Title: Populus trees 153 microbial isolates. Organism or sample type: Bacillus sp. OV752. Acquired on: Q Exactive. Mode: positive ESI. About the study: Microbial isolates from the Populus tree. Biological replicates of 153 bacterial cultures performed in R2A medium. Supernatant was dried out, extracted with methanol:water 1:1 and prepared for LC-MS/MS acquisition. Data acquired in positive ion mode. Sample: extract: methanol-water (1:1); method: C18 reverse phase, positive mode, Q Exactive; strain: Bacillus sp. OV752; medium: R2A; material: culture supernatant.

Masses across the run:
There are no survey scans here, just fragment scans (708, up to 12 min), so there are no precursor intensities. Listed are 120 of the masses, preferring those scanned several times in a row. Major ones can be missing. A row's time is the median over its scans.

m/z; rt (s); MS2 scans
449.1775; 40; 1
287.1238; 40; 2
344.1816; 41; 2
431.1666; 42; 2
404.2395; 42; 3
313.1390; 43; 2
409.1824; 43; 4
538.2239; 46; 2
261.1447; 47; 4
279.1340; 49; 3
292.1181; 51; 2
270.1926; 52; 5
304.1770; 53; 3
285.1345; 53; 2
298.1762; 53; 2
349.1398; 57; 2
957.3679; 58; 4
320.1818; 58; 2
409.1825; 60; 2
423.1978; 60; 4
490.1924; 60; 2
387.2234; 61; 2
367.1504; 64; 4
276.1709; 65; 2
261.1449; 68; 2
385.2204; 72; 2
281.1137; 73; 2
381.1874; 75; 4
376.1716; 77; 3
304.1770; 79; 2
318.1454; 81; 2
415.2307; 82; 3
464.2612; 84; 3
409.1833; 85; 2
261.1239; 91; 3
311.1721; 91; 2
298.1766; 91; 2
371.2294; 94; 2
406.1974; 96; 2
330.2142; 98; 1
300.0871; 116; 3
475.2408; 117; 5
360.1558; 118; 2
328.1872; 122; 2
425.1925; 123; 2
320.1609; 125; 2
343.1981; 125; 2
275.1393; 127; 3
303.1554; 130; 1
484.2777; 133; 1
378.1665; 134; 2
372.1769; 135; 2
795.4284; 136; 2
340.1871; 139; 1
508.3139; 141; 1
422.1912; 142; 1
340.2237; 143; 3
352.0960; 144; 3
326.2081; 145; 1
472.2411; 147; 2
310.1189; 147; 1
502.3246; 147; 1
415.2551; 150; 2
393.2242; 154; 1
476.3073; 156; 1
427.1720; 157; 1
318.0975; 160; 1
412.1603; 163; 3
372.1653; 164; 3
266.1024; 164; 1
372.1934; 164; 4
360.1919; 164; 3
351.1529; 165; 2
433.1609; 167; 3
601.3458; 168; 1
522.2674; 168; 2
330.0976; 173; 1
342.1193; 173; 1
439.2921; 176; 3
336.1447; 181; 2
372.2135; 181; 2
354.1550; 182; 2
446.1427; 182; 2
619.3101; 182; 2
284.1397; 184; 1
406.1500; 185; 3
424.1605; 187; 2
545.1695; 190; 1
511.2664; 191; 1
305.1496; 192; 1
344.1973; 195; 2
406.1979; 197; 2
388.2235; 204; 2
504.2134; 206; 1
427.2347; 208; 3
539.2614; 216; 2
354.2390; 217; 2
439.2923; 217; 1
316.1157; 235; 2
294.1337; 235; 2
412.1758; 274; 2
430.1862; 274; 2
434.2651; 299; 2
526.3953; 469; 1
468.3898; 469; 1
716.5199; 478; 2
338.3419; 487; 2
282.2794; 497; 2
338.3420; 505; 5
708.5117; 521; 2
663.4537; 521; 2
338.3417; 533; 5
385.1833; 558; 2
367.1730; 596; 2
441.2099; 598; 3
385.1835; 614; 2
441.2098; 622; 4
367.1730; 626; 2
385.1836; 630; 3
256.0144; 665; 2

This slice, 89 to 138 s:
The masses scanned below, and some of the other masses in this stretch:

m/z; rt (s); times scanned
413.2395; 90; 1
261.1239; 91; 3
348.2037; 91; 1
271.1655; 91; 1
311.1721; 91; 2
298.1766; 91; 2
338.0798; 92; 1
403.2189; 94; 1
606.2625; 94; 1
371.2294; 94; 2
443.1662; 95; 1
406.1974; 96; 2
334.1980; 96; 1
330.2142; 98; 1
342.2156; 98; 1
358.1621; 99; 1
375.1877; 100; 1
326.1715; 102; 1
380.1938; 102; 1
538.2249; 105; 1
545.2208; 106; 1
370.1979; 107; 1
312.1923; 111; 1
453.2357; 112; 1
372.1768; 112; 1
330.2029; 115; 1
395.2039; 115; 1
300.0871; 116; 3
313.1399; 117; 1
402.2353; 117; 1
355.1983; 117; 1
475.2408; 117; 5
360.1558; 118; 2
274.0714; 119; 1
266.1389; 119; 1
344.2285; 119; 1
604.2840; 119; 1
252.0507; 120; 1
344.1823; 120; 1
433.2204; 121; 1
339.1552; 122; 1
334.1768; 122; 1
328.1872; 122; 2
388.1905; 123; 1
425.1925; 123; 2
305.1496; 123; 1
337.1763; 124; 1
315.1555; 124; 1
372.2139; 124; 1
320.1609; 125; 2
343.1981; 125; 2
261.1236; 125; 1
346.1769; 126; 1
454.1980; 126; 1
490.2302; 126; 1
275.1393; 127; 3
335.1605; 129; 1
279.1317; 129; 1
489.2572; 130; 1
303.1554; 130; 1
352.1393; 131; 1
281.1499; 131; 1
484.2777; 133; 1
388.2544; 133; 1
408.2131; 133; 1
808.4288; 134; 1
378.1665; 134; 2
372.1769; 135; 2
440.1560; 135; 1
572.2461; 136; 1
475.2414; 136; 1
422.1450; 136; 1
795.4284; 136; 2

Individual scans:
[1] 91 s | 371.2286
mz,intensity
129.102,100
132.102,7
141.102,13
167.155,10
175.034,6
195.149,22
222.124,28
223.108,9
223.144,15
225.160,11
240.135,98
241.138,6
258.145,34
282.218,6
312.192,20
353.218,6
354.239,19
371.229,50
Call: The ion is C17H31N4O5+.

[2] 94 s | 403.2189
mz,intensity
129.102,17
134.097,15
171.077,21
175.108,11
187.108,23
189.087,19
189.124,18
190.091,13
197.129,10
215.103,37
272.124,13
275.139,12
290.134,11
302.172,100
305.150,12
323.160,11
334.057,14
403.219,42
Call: Ion C17H31N4O7+, likely [M+H]+ of C17H30N4O7; structure open.

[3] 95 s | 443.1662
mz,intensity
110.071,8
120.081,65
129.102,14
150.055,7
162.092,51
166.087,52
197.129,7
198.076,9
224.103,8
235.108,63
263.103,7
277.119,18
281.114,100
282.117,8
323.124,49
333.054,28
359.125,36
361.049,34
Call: Mass differences fit C6H10O5 to 281.114. Small ions: 129.102 C6H13N2O+, 110.071 C5H8N3+. Tentative formulas, best first: C19H27N2O10+, score 0.46. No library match.

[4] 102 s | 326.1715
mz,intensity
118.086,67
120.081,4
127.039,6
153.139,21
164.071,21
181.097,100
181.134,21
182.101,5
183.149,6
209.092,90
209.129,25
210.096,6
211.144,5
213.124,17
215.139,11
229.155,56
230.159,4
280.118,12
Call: Ion C15H24N3O5+, likely [M+H]+ of C15H23N3O5; structure open.

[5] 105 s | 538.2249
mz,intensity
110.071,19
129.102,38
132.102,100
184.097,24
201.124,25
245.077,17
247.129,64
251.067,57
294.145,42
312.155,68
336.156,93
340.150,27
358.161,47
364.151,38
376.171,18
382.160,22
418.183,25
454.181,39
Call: Assigned product ions: 312.155 C14H22N3O5+, 251.067 C11H11N2O5+, 247.129 C10H19N2O5+, 132.102 C6H14NO2+. Ion C21H36N3O13+, likely [M+H]+ of C21H35N3O13; structure open.

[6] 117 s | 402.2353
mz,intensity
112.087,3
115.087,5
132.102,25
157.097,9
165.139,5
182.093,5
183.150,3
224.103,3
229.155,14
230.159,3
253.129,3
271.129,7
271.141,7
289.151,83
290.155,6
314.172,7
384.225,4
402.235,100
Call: Ion C17H32N5O6+, likely [M+H]+ of C17H31N5O6; structure open.

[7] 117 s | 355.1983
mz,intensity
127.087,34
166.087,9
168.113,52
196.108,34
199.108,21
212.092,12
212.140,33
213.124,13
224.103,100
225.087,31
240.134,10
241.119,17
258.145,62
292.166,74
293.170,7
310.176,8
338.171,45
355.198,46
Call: Ion C16H27N4O5+, likely [M+H]+ of C16H26N4O5; structure open.

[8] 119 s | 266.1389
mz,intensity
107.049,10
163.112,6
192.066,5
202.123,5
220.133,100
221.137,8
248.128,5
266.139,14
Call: The ion is C14H20NO4+. Likely class: Organooxygen compounds.

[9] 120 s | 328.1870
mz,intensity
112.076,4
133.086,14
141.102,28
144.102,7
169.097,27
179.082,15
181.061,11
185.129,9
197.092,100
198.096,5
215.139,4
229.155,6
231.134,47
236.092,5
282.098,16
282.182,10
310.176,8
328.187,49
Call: Assigned ions: 231.134 C10H19N2O4+, 197.092 C9H13N2O3+, 169.097 C8H13N2O2+, 141.102 C7H13N2O+. Ion C15H26N3O5+, likely [M+H]+ of C15H25N3O5; structure open.

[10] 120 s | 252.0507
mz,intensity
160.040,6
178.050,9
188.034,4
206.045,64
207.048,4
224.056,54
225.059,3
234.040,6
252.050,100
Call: Assigned product ions: 234.040 C11H8NO5+, 224.056 C10H10NO5+, 206.045 C10H8NO4+, 188.034 C10H6NO3+, 178.050 C9H8NO3+, 160.040 C9H6NO2+. Ion C11H10NO6+, likely [M+H]+ of C11H9NO6; structure open.
Candidates for C11H9NO6 [M+H]+, with the chance of each:
- O=C(O)c1cc(C(=O)O)c2c(n1)C(O)C(O)C=C2 (in silico) (13%)
- something else (87%)

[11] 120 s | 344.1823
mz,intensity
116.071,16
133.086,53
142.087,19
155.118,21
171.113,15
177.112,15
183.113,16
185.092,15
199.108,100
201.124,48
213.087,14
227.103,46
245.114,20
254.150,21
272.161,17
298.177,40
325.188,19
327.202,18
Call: Assigned product ions: 199.108 C9H15N2O3+, 133.086 C6H13O3+. Ion C15H26N3O6+, likely [M+H]+ of C15H25N3O6; structure open.

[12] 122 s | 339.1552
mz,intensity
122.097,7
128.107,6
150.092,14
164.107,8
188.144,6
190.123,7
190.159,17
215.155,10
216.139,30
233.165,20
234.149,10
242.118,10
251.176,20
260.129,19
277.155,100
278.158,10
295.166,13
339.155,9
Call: Assigned product ions: 277.155 C15H21N2O3+, 233.165 C14H21N2O+, 216.139 C14H18NO+. Ion C16H23N2O6+, likely [M+H]+ of C16H22N2O6; structure open.

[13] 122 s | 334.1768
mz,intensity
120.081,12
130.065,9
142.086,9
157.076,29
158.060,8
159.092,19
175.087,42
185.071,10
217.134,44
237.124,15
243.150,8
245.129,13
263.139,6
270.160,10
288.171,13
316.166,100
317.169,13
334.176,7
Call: Ion C17H24N3O4+, likely [M+H]+ of C17H23N3O4; structure open. Likely class: Carboxylic acids and derivatives.
Candidates for C17H23N3O4 [M+H]+, with the chance of each:
- CC(C)CC(NC(=O)C(N)CC1C(=O)Nc2ccccc21)C(=O)O (9%)
- CCC(C)C(NC(=O)C1CC2(O)c3ccccc3NC2N1)C(=O)O (in silico) (6%)
- CC(C)CC(NC(=O)C1CC2(O)c3ccccc3NC2N1)C(=O)O (in silico) (3%)
- something else (82%)

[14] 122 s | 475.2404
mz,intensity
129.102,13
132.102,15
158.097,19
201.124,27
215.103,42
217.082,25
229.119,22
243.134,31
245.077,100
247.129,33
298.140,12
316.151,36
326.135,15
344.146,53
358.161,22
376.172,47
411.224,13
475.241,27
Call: Ion C20H35N4O9+, likely [M+H]+ of C20H34N4O9; structure open. Likely class: Polypeptides.

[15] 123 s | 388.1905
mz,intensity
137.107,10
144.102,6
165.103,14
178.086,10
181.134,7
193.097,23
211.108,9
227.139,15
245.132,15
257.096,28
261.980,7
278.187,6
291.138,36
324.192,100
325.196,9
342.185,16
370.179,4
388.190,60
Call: Fragments: 324.192 C16H26N3O4+, 291.138 C12H23N2O4S+, 257.096 C11H17N2O3S+, 193.097 C10H13N2O2+. Ion C17H30N3O5S+, likely [M+H]+ of C17H29N3O5S; structure open. Likely class: Carboxylic acids and derivatives.

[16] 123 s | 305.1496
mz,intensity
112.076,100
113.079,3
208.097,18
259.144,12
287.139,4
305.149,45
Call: The ion is C16H21N2O4+. Likely class: Carboxylic acids and derivatives.

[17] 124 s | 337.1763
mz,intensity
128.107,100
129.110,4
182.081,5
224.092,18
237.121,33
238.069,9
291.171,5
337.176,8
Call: Ion C17H25N2O5+, likely [M+H]+ of C17H24N2O5; structure open. Likely class: Carboxylic acids and derivatives.

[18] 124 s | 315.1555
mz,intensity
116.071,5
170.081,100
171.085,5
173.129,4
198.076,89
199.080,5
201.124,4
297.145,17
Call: Ion C14H23N2O6+, likely [M+H]+ of C14H22N2O6; structure open.
Candidates for C14H22N2O6 [M+H]+, with the chance of each:
- CC(C)C(NC(=O)C1CCCN1C(=O)CCC(=O)O)C(=O)O (in silico) (21%)
- something else (79%)

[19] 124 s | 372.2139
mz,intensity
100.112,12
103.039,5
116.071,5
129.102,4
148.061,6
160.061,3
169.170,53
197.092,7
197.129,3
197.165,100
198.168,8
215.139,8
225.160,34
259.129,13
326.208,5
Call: Ion C17H30N3O6+, likely [M+H]+ of C17H29N3O6; structure open.

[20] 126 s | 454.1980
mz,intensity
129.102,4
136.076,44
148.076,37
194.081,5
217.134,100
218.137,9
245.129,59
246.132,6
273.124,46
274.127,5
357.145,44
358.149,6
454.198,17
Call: Ion C24H28N3O6+, likely [M+H]+ of C24H27N3O6; structure open.

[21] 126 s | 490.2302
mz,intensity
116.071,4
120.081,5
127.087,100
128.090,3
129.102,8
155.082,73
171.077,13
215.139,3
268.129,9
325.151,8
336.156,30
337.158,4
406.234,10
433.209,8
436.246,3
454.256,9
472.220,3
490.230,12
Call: Ion C23H32N5O7+, likely [M+H]+ of C23H31N5O7; structure open. Likely class: Polypeptides.
Candidates for C23H31N5O7 [M+H]+, with the chance of each:
- NCC(=O)N1CCCC1C(=O)N1CC(O)CC1C(=O)NCC(=O)NC(Cc1ccccc1)C(=O)O (in silico) (19%)
- something else (81%)

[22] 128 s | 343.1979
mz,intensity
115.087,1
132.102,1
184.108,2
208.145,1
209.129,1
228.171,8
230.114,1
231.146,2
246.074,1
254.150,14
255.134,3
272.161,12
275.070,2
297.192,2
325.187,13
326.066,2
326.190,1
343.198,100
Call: Assigned ions: 325.187 C15H25N4O4+, 272.161 C12H22N3O4+, 254.150 C12H20N3O3+, 228.171 C11H22N3O2+. Tentative composition C15H27N4O5+.

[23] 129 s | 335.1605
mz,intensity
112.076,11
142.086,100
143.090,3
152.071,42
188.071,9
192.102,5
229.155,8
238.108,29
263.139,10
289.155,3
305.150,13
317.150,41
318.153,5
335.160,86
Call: Peaks explained: 317.150 C17H21N2O4+, 152.071 C8H10NO2+, 142.086 C7H12NO2+. Ion C17H23N2O5+, likely [M+H]+ of C17H22N2O5; structure open. Likely class: Carboxylic acids and derivatives.

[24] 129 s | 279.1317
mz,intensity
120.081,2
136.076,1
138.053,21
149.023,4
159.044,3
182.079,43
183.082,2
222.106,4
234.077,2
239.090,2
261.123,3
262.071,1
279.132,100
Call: Tentative formulas, best first: C12H20N2NaO4+, score 0.13. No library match.

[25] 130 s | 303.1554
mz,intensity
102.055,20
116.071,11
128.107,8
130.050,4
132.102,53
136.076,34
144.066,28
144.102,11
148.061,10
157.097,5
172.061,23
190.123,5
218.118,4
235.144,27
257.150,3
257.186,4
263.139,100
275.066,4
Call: Tentative composition C13H23N2O6+.

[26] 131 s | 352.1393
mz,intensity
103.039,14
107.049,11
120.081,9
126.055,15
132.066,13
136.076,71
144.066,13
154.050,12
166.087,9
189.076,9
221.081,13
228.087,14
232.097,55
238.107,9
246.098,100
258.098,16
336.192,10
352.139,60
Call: Assigned product ions: 258.098 C11H16NO6+, 246.098 C10H16NO6+, 232.097 C13H14NO3+, 136.076 C8H10NO+. The ion is C17H22NO7+. Likely class: Carboxylic acids and derivatives.

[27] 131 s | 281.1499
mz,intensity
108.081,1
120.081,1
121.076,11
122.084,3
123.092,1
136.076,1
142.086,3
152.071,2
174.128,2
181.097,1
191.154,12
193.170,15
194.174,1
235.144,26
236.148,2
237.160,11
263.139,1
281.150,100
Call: Ion C14H21N2O4+, likely [M+H]+ of C14H20N2O4; structure open. Likely class: Carboxylic acids and derivatives.

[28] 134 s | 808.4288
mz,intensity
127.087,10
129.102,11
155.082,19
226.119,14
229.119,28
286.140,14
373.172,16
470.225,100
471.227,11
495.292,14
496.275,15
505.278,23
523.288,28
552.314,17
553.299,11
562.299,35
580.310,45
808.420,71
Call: Small ions: 155.082 C7H11N2O2+, 129.102 C6H13N2O+, 127.087 C6H11N2O+. No confident formula. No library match.

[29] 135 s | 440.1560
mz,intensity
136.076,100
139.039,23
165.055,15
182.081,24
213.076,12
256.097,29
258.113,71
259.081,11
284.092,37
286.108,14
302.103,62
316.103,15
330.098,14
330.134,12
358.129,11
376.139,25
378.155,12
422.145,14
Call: Assigned ions: 302.103 C16H16NO5+, 258.113 C15H16NO3+, 256.097 C15H14NO3+, 136.076 C8H10NO+. Ion C20H26NO10+, likely [M+H]+ of C20H25NO10; structure open.

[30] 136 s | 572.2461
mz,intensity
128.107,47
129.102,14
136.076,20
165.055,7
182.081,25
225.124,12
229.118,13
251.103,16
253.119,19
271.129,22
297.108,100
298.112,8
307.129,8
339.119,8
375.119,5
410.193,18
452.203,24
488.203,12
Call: Assigned product ions: 452.203 C21H30N3O8+, 297.108 C13H17N2O6+, 182.081 C9H12NO3+, 128.107 C7H14NO+. Ion C25H38N3O12+, likely [M+H]+ of C25H37N3O12; structure open.

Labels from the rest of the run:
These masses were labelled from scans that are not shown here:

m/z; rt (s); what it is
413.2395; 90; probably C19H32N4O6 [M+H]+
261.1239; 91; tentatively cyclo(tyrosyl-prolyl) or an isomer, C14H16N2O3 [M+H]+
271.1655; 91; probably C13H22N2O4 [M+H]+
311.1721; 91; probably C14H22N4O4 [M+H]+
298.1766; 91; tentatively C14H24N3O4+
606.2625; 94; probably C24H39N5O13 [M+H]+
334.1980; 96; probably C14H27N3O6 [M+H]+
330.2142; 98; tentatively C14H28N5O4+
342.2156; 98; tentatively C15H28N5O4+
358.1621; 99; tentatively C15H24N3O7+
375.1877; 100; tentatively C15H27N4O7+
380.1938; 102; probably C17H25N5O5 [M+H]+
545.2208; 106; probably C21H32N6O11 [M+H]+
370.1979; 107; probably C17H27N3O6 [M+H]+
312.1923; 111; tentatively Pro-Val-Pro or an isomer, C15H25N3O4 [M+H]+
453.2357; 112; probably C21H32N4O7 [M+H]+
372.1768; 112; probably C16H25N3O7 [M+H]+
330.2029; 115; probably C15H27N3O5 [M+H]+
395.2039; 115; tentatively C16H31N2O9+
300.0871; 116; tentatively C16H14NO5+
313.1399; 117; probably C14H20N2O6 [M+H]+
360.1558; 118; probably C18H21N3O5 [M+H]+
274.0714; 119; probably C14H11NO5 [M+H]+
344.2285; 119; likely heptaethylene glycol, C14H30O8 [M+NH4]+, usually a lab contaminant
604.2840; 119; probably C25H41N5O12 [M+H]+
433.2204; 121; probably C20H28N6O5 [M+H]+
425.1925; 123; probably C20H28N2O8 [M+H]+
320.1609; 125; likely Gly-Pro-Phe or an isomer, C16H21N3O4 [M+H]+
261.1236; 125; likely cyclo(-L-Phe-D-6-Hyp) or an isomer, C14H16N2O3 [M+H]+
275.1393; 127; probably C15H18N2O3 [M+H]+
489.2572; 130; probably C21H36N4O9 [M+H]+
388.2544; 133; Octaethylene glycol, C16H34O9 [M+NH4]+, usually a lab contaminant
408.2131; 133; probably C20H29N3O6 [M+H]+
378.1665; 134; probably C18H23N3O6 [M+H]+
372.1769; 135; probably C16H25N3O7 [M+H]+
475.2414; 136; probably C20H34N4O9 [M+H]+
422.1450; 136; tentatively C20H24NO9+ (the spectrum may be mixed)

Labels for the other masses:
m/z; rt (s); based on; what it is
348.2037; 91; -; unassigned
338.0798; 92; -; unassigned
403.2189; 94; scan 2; probably C17H30N4O7 [M+H]+
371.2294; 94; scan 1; C17H31N4O5+
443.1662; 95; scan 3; unassigned
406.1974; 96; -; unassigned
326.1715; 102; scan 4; probably C15H23N3O5 [M+H]+
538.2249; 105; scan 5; probably C21H35N3O13 [M+H]+
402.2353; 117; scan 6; probably C17H31N5O6 [M+H]+
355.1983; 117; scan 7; probably C16H26N4O5 [M+H]+
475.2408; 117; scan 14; probably C20H34N4O9 [M+H]+
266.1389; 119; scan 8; C14H20NO4+
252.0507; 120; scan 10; probably C11H9NO6 [M+H]+
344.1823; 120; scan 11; probably C15H25N3O6 [M+H]+
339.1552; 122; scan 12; probably C16H22N2O6 [M+H]+
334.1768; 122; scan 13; probably C17H23N3O4 [M+H]+
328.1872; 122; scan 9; probably C15H25N3O5 [M+H]+
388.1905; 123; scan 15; probably C17H29N3O5S [M+H]+
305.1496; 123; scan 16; C16H21N2O4+
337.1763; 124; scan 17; probably C17H24N2O5 [M+H]+
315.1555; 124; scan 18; probably C14H22N2O6 [M+H]+
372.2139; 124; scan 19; probably C17H29N3O6 [M+H]+
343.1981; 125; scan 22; tentatively C15H27N4O5+
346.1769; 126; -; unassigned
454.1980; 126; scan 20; probably C24H27N3O6 [M+H]+
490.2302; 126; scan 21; probably C23H31N5O7 [M+H]+
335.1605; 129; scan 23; probably C17H22N2O5 [M+H]+
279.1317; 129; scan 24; unassigned
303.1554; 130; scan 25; tentatively C13H23N2O6+
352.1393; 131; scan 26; C17H22NO7+
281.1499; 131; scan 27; probably C14H20N2O4 [M+H]+
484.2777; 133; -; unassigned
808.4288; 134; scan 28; unassigned
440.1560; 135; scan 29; probably C20H25NO10 [M+H]+
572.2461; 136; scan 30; probably C25H37N3O12 [M+H]+
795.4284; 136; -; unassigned